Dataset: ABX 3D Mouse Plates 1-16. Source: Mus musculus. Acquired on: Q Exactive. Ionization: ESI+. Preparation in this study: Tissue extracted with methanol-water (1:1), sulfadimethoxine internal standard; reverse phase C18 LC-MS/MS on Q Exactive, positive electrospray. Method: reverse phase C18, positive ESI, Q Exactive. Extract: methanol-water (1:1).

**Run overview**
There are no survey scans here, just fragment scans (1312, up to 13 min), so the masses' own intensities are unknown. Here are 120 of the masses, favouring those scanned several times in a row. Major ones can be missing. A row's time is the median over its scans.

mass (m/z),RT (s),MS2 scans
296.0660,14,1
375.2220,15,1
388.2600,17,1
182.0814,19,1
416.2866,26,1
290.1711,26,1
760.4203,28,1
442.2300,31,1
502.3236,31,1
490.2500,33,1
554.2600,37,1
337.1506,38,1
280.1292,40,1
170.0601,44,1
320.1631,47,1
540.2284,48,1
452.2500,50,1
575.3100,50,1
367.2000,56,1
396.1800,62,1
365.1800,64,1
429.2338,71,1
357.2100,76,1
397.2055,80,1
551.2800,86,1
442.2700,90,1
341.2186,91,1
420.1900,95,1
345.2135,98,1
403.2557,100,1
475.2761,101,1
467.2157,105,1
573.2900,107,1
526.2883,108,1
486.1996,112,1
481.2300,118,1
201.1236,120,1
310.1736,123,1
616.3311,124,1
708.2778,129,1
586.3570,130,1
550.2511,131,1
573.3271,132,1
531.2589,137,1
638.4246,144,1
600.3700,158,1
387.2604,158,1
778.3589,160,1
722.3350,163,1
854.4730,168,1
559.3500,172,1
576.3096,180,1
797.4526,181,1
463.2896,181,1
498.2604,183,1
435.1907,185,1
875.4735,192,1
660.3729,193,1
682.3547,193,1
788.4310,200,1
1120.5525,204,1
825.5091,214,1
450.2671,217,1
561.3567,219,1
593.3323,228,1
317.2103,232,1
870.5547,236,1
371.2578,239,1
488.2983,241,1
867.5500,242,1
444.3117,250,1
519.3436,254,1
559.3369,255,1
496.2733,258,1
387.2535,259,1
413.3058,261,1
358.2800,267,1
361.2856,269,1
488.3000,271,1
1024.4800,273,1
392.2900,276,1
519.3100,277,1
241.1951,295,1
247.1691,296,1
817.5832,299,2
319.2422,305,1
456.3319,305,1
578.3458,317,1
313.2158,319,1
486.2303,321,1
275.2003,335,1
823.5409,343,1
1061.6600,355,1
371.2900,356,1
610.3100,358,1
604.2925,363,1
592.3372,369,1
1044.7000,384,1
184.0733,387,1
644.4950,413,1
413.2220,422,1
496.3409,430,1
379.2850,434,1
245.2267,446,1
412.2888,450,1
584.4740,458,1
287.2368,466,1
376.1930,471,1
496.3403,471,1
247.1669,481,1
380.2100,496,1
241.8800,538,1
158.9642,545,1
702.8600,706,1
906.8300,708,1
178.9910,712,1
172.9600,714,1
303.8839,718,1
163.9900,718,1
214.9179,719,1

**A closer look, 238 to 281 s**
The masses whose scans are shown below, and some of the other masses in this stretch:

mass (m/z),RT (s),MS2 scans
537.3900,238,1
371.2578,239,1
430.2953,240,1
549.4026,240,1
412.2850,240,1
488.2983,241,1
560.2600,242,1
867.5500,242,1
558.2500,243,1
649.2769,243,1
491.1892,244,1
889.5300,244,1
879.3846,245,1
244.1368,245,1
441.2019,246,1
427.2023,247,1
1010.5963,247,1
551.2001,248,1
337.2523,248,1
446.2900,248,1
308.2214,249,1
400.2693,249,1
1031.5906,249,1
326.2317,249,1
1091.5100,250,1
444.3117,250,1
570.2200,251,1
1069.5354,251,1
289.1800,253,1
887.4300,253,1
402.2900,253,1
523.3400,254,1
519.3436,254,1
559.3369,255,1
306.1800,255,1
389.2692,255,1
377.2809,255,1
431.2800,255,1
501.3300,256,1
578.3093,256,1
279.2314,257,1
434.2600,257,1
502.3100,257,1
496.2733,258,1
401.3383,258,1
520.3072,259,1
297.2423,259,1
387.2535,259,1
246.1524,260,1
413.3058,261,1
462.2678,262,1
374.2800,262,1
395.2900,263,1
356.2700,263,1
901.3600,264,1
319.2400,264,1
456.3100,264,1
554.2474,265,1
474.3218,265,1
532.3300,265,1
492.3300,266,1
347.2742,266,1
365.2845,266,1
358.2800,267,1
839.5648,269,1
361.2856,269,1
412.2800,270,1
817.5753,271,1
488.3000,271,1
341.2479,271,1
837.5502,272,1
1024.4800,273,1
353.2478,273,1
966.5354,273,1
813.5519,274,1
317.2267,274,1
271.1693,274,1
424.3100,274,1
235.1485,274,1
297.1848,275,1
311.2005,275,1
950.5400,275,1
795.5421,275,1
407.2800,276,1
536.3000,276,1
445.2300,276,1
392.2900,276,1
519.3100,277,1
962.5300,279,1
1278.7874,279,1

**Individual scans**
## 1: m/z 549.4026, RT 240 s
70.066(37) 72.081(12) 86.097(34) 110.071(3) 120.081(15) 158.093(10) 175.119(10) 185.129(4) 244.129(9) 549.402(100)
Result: Ion formula probably C30H53N4O5+.
Peaks:
  70.066: C4H8N+
  72.081: C4H10N+
  86.097: C5H12N+
  110.071: C5H8N3+
  120.081: C8H10N+
  158.093: C6H12N3O2+
  175.119: C6H15N4O2+
  185.129: C9H17N2O2+
  244.129: C10H18N3O4+
  549.402: C30H53N4O5+ (precursor)
Candidates for C30H52N4O5 [M+H]+, with the chance of each:
  Arg-HDCA, CC(CCC(=O)NC(CCCNC(=N)N)C(=O)O)C1CCC2C3CC(O)C4CC(O)CCC4(C)C3CCC12C (in silico) (7%)
  Arg-DCA, CC(CCC(=O)NC(CCCNC(=N)N)C(=O)O)C1CCC2C3CCC4CC(O)CCC4(C)C3CC(O)C12C (6%)
  none of these (87%)

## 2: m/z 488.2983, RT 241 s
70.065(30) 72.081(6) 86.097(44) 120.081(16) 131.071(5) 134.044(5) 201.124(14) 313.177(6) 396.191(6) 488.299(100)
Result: By mass alone: 131.071 C6H11O3+, 120.081 C8H10N+, 86.097 C5H12N+, 72.081 C4H10N+, 70.065 C4H8N+. Often a marker: 120.081 (phenylalanine immonium), 86.097 (leucine or isoleucine immonium), 70.065 (proline immonium); isomers are possible.

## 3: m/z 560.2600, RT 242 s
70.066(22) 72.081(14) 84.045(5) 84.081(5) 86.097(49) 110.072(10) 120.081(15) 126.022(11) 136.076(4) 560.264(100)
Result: Formula candidates: C28H38N3O9+, score 0.13. By mass alone: 136.076 C8H10NO+, 120.081 C8H10N+, 110.072 C5H8N3+, 86.097 C5H12N+, 84.081 C5H10N+, 84.045 C4H6NO+, 72.081 C4H10N+, 70.066 C4H8N+. Often a marker: 120.081 (phenylalanine immonium), 110.072 (histidine immonium), 86.097 (leucine or isoleucine immonium); isomers are possible.

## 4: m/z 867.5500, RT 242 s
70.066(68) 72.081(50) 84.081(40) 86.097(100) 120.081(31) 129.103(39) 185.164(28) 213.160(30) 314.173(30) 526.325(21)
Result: By mass alone: 120.081 C8H10N+, 86.097 C5H12N+, 84.081 C5H10N+, 72.081 C4H10N+, 70.066 C4H8N+. Often a marker: 120.081 (phenylalanine immonium), 86.097 (leucine or isoleucine immonium), 84.081 (lysine or pipecolate immonium); isomers are possible.

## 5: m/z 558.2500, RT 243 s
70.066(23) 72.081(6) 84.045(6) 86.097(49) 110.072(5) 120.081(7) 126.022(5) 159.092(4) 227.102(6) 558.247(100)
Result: Formula candidates: C21H40N3O14+, score 0.18. By mass alone: 159.092 C10H11N2+, 120.081 C8H10N+, 110.072 C5H8N3+, 86.097 C5H12N+, 84.045 C4H6NO+, 72.081 C4H10N+, 70.066 C4H8N+. Often a marker: 86.097 (leucine or isoleucine immonium), 70.066 (proline immonium); isomers are possible.

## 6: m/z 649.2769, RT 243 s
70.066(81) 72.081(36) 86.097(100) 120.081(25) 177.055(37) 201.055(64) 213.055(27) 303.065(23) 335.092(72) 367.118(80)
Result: Ion C35H41N2O10+, likely [M+H]+ of C35H40N2O10; structure open.
Peaks:
  70.066: C4H8N+
  72.081: C4H10N+
  86.097: C5H12N+
  120.081: C8H10N+
  177.055: C10H9O3+
  201.055: C12H9O3+
  213.055: C13H9O3+
  303.065: C19H11O4+
  335.092: C20H15O5+
  367.118: C21H19O6+
Candidates for C35H40N2O10 [M+H]+, with the chance of each:
  COc1cc(C=CC(=O)NCCCCNC(=O)C=Cc2cc(OC)c3c(c2)C(CO)C(c2cc(OC)c(O)c(OC)c2)O3)ccc1O (in silico) (10%)
  none of these (90%)

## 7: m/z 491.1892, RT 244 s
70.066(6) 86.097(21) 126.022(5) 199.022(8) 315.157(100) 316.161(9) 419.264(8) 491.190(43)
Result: Losses from the precursor: C6H8O6 to 315.157. By mass alone: 86.097 C5H12N+, 70.066 C4H8N+. Often a marker: 86.097 (leucine or isoleucine immonium); isomers are possible.

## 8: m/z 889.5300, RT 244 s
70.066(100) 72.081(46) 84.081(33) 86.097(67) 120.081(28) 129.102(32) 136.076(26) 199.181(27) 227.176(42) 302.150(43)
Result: By mass alone: 136.076 C8H10NO+, 120.081 C8H10N+, 86.097 C5H12N+, 84.081 C5H10N+, 72.081 C4H10N+, 70.066 C4H8N+. Often a marker: 136.076 (tyrosine immonium), 120.081 (phenylalanine immonium), 86.097 (leucine or isoleucine immonium); isomers are possible.

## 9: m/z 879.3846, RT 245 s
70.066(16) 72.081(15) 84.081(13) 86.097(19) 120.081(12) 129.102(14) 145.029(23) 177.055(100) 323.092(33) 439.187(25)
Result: By mass alone: 120.081 C8H10N+, 86.097 C5H12N+, 84.081 C5H10N+, 72.081 C4H10N+, 70.066 C4H8N+. Often a marker: 86.097 (leucine or isoleucine immonium), 70.066 (proline immonium); isomers are possible.

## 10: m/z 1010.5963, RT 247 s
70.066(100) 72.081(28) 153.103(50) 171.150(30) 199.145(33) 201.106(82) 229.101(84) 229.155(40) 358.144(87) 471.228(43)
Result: By mass alone: 171.150 C9H19N2O+, 153.103 C8H13N2O+, 72.081 C4H10N+, 70.066 C4H8N+. Often a marker: 70.066 (proline immonium); isomers are possible.

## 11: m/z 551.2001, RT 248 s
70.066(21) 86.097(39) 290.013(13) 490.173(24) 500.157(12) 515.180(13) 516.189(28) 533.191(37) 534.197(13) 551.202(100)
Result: Losses from the precursor: H2O to 533.191, 2 H2O to 515.180. By mass alone: 86.097 C5H12N+, 70.066 C4H8N+. Often a marker: 70.066 (proline immonium); isomers are possible.

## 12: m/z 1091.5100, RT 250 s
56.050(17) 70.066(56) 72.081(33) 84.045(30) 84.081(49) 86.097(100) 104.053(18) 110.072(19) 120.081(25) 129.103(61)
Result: By mass alone: 120.081 C8H10N+, 86.097 C5H12N+, 84.081 C5H10N+, 84.045 C4H6NO+, 72.081 C4H10N+, 70.066 C4H8N+, 56.050 C3H6N+. Often a marker: 120.081 (phenylalanine immonium), 86.097 (leucine or isoleucine immonium), 84.081 (lysine or pipecolate immonium); isomers are possible.

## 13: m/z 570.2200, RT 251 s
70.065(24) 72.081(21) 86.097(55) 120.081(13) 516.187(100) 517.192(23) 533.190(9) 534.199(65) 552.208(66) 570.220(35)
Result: Losses from the precursor: 2 H2O to 534.199, 3 H2O to 516.187. By mass alone: 120.081 C8H10N+, 86.097 C5H12N+, 72.081 C4H10N+, 70.065 C4H8N+. Often a marker: 86.097 (leucine or isoleucine immonium), 70.065 (proline immonium); isomers are possible.

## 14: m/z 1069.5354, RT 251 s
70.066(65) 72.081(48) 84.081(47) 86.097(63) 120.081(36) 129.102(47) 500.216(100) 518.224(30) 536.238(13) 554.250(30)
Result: By mass alone: 120.081 C8H10N+, 86.097 C5H12N+, 84.081 C5H10N+, 72.081 C4H10N+, 70.066 C4H8N+. Often a marker: 120.081 (phenylalanine immonium), 86.097 (leucine or isoleucine immonium), 84.081 (lysine or pipecolate immonium); isomers are possible.

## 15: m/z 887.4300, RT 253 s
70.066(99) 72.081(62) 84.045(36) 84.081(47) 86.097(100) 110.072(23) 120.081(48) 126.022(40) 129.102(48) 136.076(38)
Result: By mass alone: 136.076 C8H10NO+, 120.081 C8H10N+, 110.072 C5H8N3+, 86.097 C5H12N+, 84.081 C5H10N+, 84.045 C4H6NO+, 72.081 C4H10N+, 70.066 C4H8N+. Often a marker: 136.076 (tyrosine immonium), 120.081 (phenylalanine immonium), 110.072 (histidine immonium); isomers are possible.

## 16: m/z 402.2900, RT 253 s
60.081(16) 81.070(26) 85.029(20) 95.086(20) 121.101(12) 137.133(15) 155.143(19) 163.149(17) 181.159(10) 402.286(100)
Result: By mass alone: 163.149 C12H19+, 155.143 C10H19O+, 137.133 C10H17+, 121.101 C9H13+, 95.086 C7H11+, 85.029 C4H5O2+, 81.070 C6H9+, 60.081 C3H10N+. Often a marker: 85.029 (the acylcarnitine marker); isomers are possible.

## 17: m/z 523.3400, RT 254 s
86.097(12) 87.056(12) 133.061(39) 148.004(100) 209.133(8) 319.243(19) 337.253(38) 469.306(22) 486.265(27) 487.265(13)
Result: Likely Asn-CA, CC(CCC(=O)NC(CC(N)=O)C(=O)O)C1CCC2C3C(O)CC4CC(O)CCC4(C)C3CC(O)C12C or a close isomer (C28H46N2O7, [M+H]+). Likely class: Steroids and steroid derivatives.
Peaks:
  86.097: C5H12N+
  87.056: C3H7N2O+
  133.061: C4H9N2O3+
  209.133: C16H17+
  469.306: C28H41N2O4+ (3 H2O lost)
Candidates for C28H46N2O7 [M+H]+, with the chance of each:
  Asn-CA, CC(CCC(=O)NC(CC(N)=O)C(=O)O)C1CCC2C3C(O)CC4CC(O)CCC4(C)C3CC(O)C12C (24%)
  none of these (76%)

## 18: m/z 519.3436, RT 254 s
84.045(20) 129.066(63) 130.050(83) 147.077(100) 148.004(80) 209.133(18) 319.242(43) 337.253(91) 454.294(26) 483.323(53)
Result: [M+H-H2O]+ of C29H48N2O7; a weak lead is Gln-CA, CC(CCC(=O)NC(CCC(N)=O)C(=O)O)C1CCC2C3C(O)CC4CC(O)CCC4(C)C3CC(O)C12C or something close to it.
Peaks:
  84.045: C4H6NO+
  129.066: C5H9N2O2+
  130.050: C5H8NO3+
  147.077: C5H11N2O3+
  209.133: C16H17+
  337.253: C24H33O+ (C5H14N2O5 lost)
  454.294: C28H40NO4+
  483.323: C29H43N2O4+ (2 H2O lost)

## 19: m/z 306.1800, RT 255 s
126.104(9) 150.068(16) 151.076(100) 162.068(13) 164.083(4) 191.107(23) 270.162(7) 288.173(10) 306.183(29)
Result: Formula candidates: C16H24N3O3+, score 0.65. If right, neutral C16H23N3O3, [M+H]+. Under C16H24N3O3+: assigned ions: 270.162 C16H20N3O+, 191.107 C12H15O2+, 151.076 C9H11O2+.

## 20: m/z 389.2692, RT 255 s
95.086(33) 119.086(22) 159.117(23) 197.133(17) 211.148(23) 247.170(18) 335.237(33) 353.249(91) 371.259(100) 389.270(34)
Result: Ion C24H37O4+, likely [M+H-2H2O]+ of C24H40O6; structure open. Likely class: Steroids and steroid derivatives.
Peaks:
  95.086: C7H11+
  119.086: C9H11+
  159.117: C12H15+
  197.133: C15H17+ (C9H20O4 lost)
  211.148: C16H19+ (C8H18O4 lost)
  247.170: C16H23O2+ (C8H14O2 lost)
  335.237: C24H31O+ (3 H2O lost)
  353.249: C24H33O2+ (2 H2O lost)
  371.259: C24H35O3+ (H2O lost)
  389.270: C24H37O4+ (precursor)
Candidates, with the chance of each:
  3beta,7alpha,12alpha-Trihydroxychol-5-en-24-oic Acid, CC(CCC(=O)O)C1CCC2C3C(O)C=C4CC(O)CCC4(C)C3CC(O)C12C as [M+H-H2O]+ (11%)
  CC(CCC(=O)O)C1CCC2C3C(O)C(O)C4CC(O)CCC4(C)C3CC(O)C12C as [M+H-2H2O]+ (5%)
  CC(CCC(=O)O)C1CCC2C3C(=O)C(O)C4CC(O)CCC4(C)C3CCC12C as [M+H-H2O]+ (4%)
  none of these (80%)

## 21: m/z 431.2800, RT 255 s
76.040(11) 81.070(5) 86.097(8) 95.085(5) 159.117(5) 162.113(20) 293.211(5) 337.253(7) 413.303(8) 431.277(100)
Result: By mass alone: 162.113 C7H16NO3+, 159.117 C12H15+, 95.085 C7H11+, 86.097 C5H12N+, 81.070 C6H9+, 76.040 C2H6NO2+. Often a marker: 86.097 (leucine or isoleucine immonium); isomers are possible.

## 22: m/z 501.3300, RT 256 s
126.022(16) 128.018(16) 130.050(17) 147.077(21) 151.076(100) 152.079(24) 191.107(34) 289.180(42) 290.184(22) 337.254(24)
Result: [M+H-2H2O]+ of C29H48N2O7; a weak lead is Gln-CA, CC(CCC(=O)NC(CCC(N)=O)C(=O)O)C1CCC2C3C(O)CC4CC(O)CCC4(C)C3CC(O)C12C or something close to it. A better scan would help confirm this.
Peaks:
  130.050: C5H8NO3+
  147.077: C5H11N2O3+
  151.076: C9H11O2+
  191.107: C12H15O2+
  289.180: C18H25O3+
  337.254: C24H33O+ (C5H12N2O4 lost)
Candidates for C29H48N2O7 [M+H-2H2O]+, with the chance of each:
  Gln-CA, CC(CCC(=O)NC(CCC(N)=O)C(=O)O)C1CCC2C3C(O)CC4CC(O)CCC4(C)C3CC(O)C12C (37%)
  none of these (63%)

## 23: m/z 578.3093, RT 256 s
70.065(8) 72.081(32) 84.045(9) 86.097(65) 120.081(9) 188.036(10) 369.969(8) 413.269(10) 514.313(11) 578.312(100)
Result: Ion formula probably C29H49NNaO7S+.
Peaks:
  70.065: C4H8N+
  72.081: C4H10N+
  84.045: C4H6NO+
  86.097: C5H12N+
  120.081: C8H10N+
  188.036: C5H11NNaO3S+
  514.313: C28H45NNaO6+ (CH4OS lost)
  578.312: C29H49NNaO7S+ (precursor)

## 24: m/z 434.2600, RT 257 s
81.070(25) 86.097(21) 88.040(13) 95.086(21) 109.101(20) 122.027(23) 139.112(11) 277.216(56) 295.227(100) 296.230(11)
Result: By mass alone: 139.112 C9H15O+, 109.101 C8H13+, 95.086 C7H11+, 88.040 C3H6NO2+, 86.097 C5H12N+, 81.070 C6H9+. Often a marker: 86.097 (leucine or isoleucine immonium); isomers are possible.

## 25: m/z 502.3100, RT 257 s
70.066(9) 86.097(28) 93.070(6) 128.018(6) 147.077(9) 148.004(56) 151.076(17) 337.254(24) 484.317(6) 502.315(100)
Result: By mass alone: 147.077 C5H11N2O3+, 93.070 C7H9+, 86.097 C5H12N+, 70.066 C4H8N+. Often a marker: 86.097 (leucine or isoleucine immonium), 70.066 (proline immonium); isomers are possible.

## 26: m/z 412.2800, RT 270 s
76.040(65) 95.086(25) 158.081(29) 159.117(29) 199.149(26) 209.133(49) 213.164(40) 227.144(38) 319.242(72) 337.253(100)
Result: By mass alone: 159.117 C12H15+, 95.086 C7H11+, 76.040 C2H6NO2+.

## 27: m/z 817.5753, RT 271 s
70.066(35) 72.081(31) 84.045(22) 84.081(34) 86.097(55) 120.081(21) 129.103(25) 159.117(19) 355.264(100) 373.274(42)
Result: By mass alone: 159.117 C12H15+, 120.081 C8H10N+, 86.097 C5H12N+, 84.081 C5H10N+, 84.045 C4H6NO+, 72.081 C4H10N+, 70.066 C4H8N+. Often a marker: 120.081 (phenylalanine immonium), 86.097 (leucine or isoleucine immonium), 84.081 (lysine or pipecolate immonium); isomers are possible.

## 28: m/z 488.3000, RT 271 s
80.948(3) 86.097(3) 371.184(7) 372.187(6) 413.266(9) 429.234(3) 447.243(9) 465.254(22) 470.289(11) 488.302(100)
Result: The ion is C26H43NNaO6+. A better scan would help confirm this.

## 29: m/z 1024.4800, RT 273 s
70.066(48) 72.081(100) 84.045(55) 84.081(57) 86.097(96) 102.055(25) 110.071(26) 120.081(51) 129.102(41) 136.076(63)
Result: By mass alone: 136.076 C8H10NO+, 120.081 C8H10N+, 110.071 C5H8N3+, 102.055 C4H8NO2+, 86.097 C5H12N+, 84.081 C5H10N+, 84.045 C4H6NO+, 72.081 C4H10N+, 70.066 C4H8N+. Often a marker: 136.076 (tyrosine immonium), 120.081 (phenylalanine immonium), 110.071 (histidine immonium); isomers are possible.

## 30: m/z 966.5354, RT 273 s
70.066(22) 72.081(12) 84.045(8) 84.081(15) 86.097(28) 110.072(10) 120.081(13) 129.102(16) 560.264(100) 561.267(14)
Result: By mass alone: 120.081 C8H10N+, 86.097 C5H12N+, 84.081 C5H10N+, 84.045 C4H6NO+, 72.081 C4H10N+, 70.066 C4H8N+. Often a marker: 86.097 (leucine or isoleucine immonium), 70.066 (proline immonium); isomers are possible.

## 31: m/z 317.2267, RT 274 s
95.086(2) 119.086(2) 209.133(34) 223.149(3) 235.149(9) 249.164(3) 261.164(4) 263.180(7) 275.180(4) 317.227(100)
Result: Ion formula probably C24H29+.
Peaks:
  95.086: C7H11+
  119.086: C9H11+ (C15H18 lost)
  209.133: C16H17+ (C8H12 lost)
  223.149: C17H19+ (C7H10 lost)
  235.149: C18H19+ (C6H10 lost)
  249.164: C19H21+ (C5H8 lost)
  261.164: C20H21+ (C4H8 lost)
  263.180: C20H23+ (C4H6 lost)
  275.180: C21H23+ (C3H6 lost)
  317.227: C24H29+ (precursor)

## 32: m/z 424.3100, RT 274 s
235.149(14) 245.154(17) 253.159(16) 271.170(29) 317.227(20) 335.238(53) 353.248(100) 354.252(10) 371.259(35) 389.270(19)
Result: Not annotated.

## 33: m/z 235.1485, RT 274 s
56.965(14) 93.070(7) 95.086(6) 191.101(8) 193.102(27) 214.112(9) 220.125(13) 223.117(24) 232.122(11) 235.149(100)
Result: Losses from the precursor: C3H6 to 193.102.

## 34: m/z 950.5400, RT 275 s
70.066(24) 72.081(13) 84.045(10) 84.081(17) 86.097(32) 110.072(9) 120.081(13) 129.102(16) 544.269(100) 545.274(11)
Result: By mass alone: 120.081 C8H10N+, 110.072 C5H8N3+, 86.097 C5H12N+, 84.081 C5H10N+, 84.045 C4H6NO+, 72.081 C4H10N+, 70.066 C4H8N+. Often a marker: 86.097 (leucine or isoleucine immonium), 84.081 (lysine or pipecolate immonium), 70.066 (proline immonium); isomers are possible.

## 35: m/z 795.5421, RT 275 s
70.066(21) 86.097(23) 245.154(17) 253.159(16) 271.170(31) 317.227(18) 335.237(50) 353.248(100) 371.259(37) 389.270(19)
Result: By mass alone: 86.097 C5H12N+, 70.066 C4H8N+. Often a marker: 86.097 (leucine or isoleucine immonium), 70.066 (proline immonium); isomers are possible.

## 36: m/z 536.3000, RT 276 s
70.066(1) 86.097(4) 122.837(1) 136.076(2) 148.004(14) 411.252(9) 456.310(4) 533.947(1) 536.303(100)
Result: Ion formula probably C27H47NNaO6S+. A better scan would help confirm this.
Peaks:
  70.066: C4H8N+
  86.097: C5H12N+
  136.076: C8H10NO+
  536.303: C27H47NNaO6S+ (precursor)
Candidates for C27H47NO6S [M+Na]+, with the chance of each:
  COC1CCC2(C)C(C1)CC(O)C1C2CCC2(C)C(C(C)CCC(=O)NCCS(=O)(=O)O)CCC12 (5%)
  CC(CCCC(=O)NCCS(=O)(=O)O)C1CCC2C1C(C)CC1C2C(O)CC2CC(O)CCC21C (4%)
  COC1CC2CC(O)CCC2(C)C2CCC3(C)C(C(C)CCC(=O)NCCS(=O)(=O)O)CCC3C12 (3%)
  none of these (88%)

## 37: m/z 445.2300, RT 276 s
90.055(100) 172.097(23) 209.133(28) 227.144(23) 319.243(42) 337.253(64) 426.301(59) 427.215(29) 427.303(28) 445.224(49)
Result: By mass alone: 172.097 C8H14NO3+, 90.055 C3H8NO2+.

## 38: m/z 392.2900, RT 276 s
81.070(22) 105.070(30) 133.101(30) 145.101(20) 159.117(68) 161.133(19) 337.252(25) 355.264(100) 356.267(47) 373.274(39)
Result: Ion C24H39O4+, likely [M+H]+ of C24H38O4; structure open. The selected precursor is its M+1 isotope peak.

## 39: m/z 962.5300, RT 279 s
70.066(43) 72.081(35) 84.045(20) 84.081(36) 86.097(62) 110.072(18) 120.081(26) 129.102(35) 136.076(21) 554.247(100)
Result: By mass alone: 136.076 C8H10NO+, 120.081 C8H10N+, 110.072 C5H8N3+, 86.097 C5H12N+, 84.081 C5H10N+, 84.045 C4H6NO+, 72.081 C4H10N+, 70.066 C4H8N+. Often a marker: 136.076 (tyrosine immonium), 120.081 (phenylalanine immonium), 110.072 (histidine immonium); isomers are possible.

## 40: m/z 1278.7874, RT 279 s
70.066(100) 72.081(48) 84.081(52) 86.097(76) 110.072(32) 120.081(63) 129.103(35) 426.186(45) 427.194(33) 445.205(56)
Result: By mass alone: 120.081 C8H10N+, 110.072 C5H8N3+, 86.097 C5H12N+, 84.081 C5H10N+, 72.081 C4H10N+, 70.066 C4H8N+. Often a marker: 120.081 (phenylalanine immonium), 110.072 (histidine immonium), 86.097 (leucine or isoleucine immonium); isomers are possible.

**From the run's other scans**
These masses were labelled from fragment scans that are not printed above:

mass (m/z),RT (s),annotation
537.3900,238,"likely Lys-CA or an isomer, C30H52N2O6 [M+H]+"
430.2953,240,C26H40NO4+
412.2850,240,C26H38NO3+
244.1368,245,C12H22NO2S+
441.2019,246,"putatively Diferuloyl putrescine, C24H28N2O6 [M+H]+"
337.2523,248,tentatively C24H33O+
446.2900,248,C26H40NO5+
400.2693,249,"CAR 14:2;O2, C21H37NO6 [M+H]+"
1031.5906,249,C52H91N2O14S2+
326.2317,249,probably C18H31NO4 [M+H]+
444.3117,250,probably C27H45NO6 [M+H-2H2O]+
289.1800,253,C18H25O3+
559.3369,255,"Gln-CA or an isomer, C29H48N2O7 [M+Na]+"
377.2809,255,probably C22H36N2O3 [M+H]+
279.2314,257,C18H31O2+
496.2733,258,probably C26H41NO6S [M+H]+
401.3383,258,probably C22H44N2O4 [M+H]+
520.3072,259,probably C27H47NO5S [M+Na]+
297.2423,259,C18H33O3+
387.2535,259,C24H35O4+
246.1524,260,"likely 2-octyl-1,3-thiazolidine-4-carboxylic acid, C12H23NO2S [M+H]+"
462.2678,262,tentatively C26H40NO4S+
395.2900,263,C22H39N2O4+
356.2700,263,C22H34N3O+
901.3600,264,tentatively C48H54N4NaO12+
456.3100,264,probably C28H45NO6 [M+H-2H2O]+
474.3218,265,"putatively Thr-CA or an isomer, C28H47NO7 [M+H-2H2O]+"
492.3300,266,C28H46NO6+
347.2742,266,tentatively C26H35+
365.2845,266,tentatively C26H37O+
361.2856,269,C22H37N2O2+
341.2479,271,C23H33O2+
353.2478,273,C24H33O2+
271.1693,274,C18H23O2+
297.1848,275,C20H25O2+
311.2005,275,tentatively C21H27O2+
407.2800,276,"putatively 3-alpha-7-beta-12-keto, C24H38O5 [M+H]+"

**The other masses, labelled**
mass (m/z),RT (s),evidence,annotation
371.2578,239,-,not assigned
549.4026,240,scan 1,tentatively C30H53N4O5+
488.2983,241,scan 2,not assigned
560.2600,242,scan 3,not assigned
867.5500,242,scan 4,not assigned
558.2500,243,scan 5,not assigned
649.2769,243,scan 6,probably C35H40N2O10 [M+H]+
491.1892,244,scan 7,not assigned
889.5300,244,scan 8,not assigned
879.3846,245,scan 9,not assigned
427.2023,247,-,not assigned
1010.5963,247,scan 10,not assigned
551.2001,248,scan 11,not assigned
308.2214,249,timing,probably [M+H-H2O]+ of the molecule that gives 326.2317 (C18H31NO4)
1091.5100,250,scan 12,not assigned
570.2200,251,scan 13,not assigned
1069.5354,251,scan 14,not assigned
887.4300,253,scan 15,not assigned
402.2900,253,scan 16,not assigned
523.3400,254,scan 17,"likely Asn-CA or an isomer, C28H46N2O7 [M+H]+"
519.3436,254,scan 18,"tentatively Gln-CA or an isomer, C29H48N2O7 [M+H-H2O]+"
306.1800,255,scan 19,not assigned
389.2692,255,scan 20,probably C24H40O6 [M+H-2H2O]+
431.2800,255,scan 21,not assigned
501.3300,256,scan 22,"tentatively Gln-CA or an isomer, C29H48N2O7 [M+H-2H2O]+"
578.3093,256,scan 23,tentatively C29H49NNaO7S+
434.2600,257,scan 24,not assigned
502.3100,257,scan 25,not assigned
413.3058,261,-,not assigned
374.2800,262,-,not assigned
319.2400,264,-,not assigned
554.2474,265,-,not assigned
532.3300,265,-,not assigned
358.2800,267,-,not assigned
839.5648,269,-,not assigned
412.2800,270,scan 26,not assigned
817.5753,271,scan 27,not assigned
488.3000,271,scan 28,probably C26H43NNaO6+
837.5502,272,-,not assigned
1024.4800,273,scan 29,not assigned
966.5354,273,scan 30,not assigned
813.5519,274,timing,probably [2M+H]+ of the molecule that gives 407.2800 (putatively 3-alpha-7-beta-12-keto)
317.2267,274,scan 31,tentatively C24H29+
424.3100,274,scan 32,not assigned
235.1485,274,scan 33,not assigned
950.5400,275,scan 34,not assigned
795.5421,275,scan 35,not assigned
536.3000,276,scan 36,tentatively C27H47NNaO6S+
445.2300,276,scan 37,not assigned
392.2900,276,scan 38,perhaps an isotope peak of C24H39O4+
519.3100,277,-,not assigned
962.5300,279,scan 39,not assigned
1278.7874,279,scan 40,not assigned

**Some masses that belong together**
- At 249 s, 2 masses probably come from one molecule, C18H31NO4: 326.2317 [M+H]+ and 308.2214 [M+H-H2O]+.
- At 276 s, 2 masses probably come from one molecule, putatively 3-alpha-7-beta-12-keto (C24H38O5): 407.2800 [M+H]+ and 813.5519 [2M+H]+.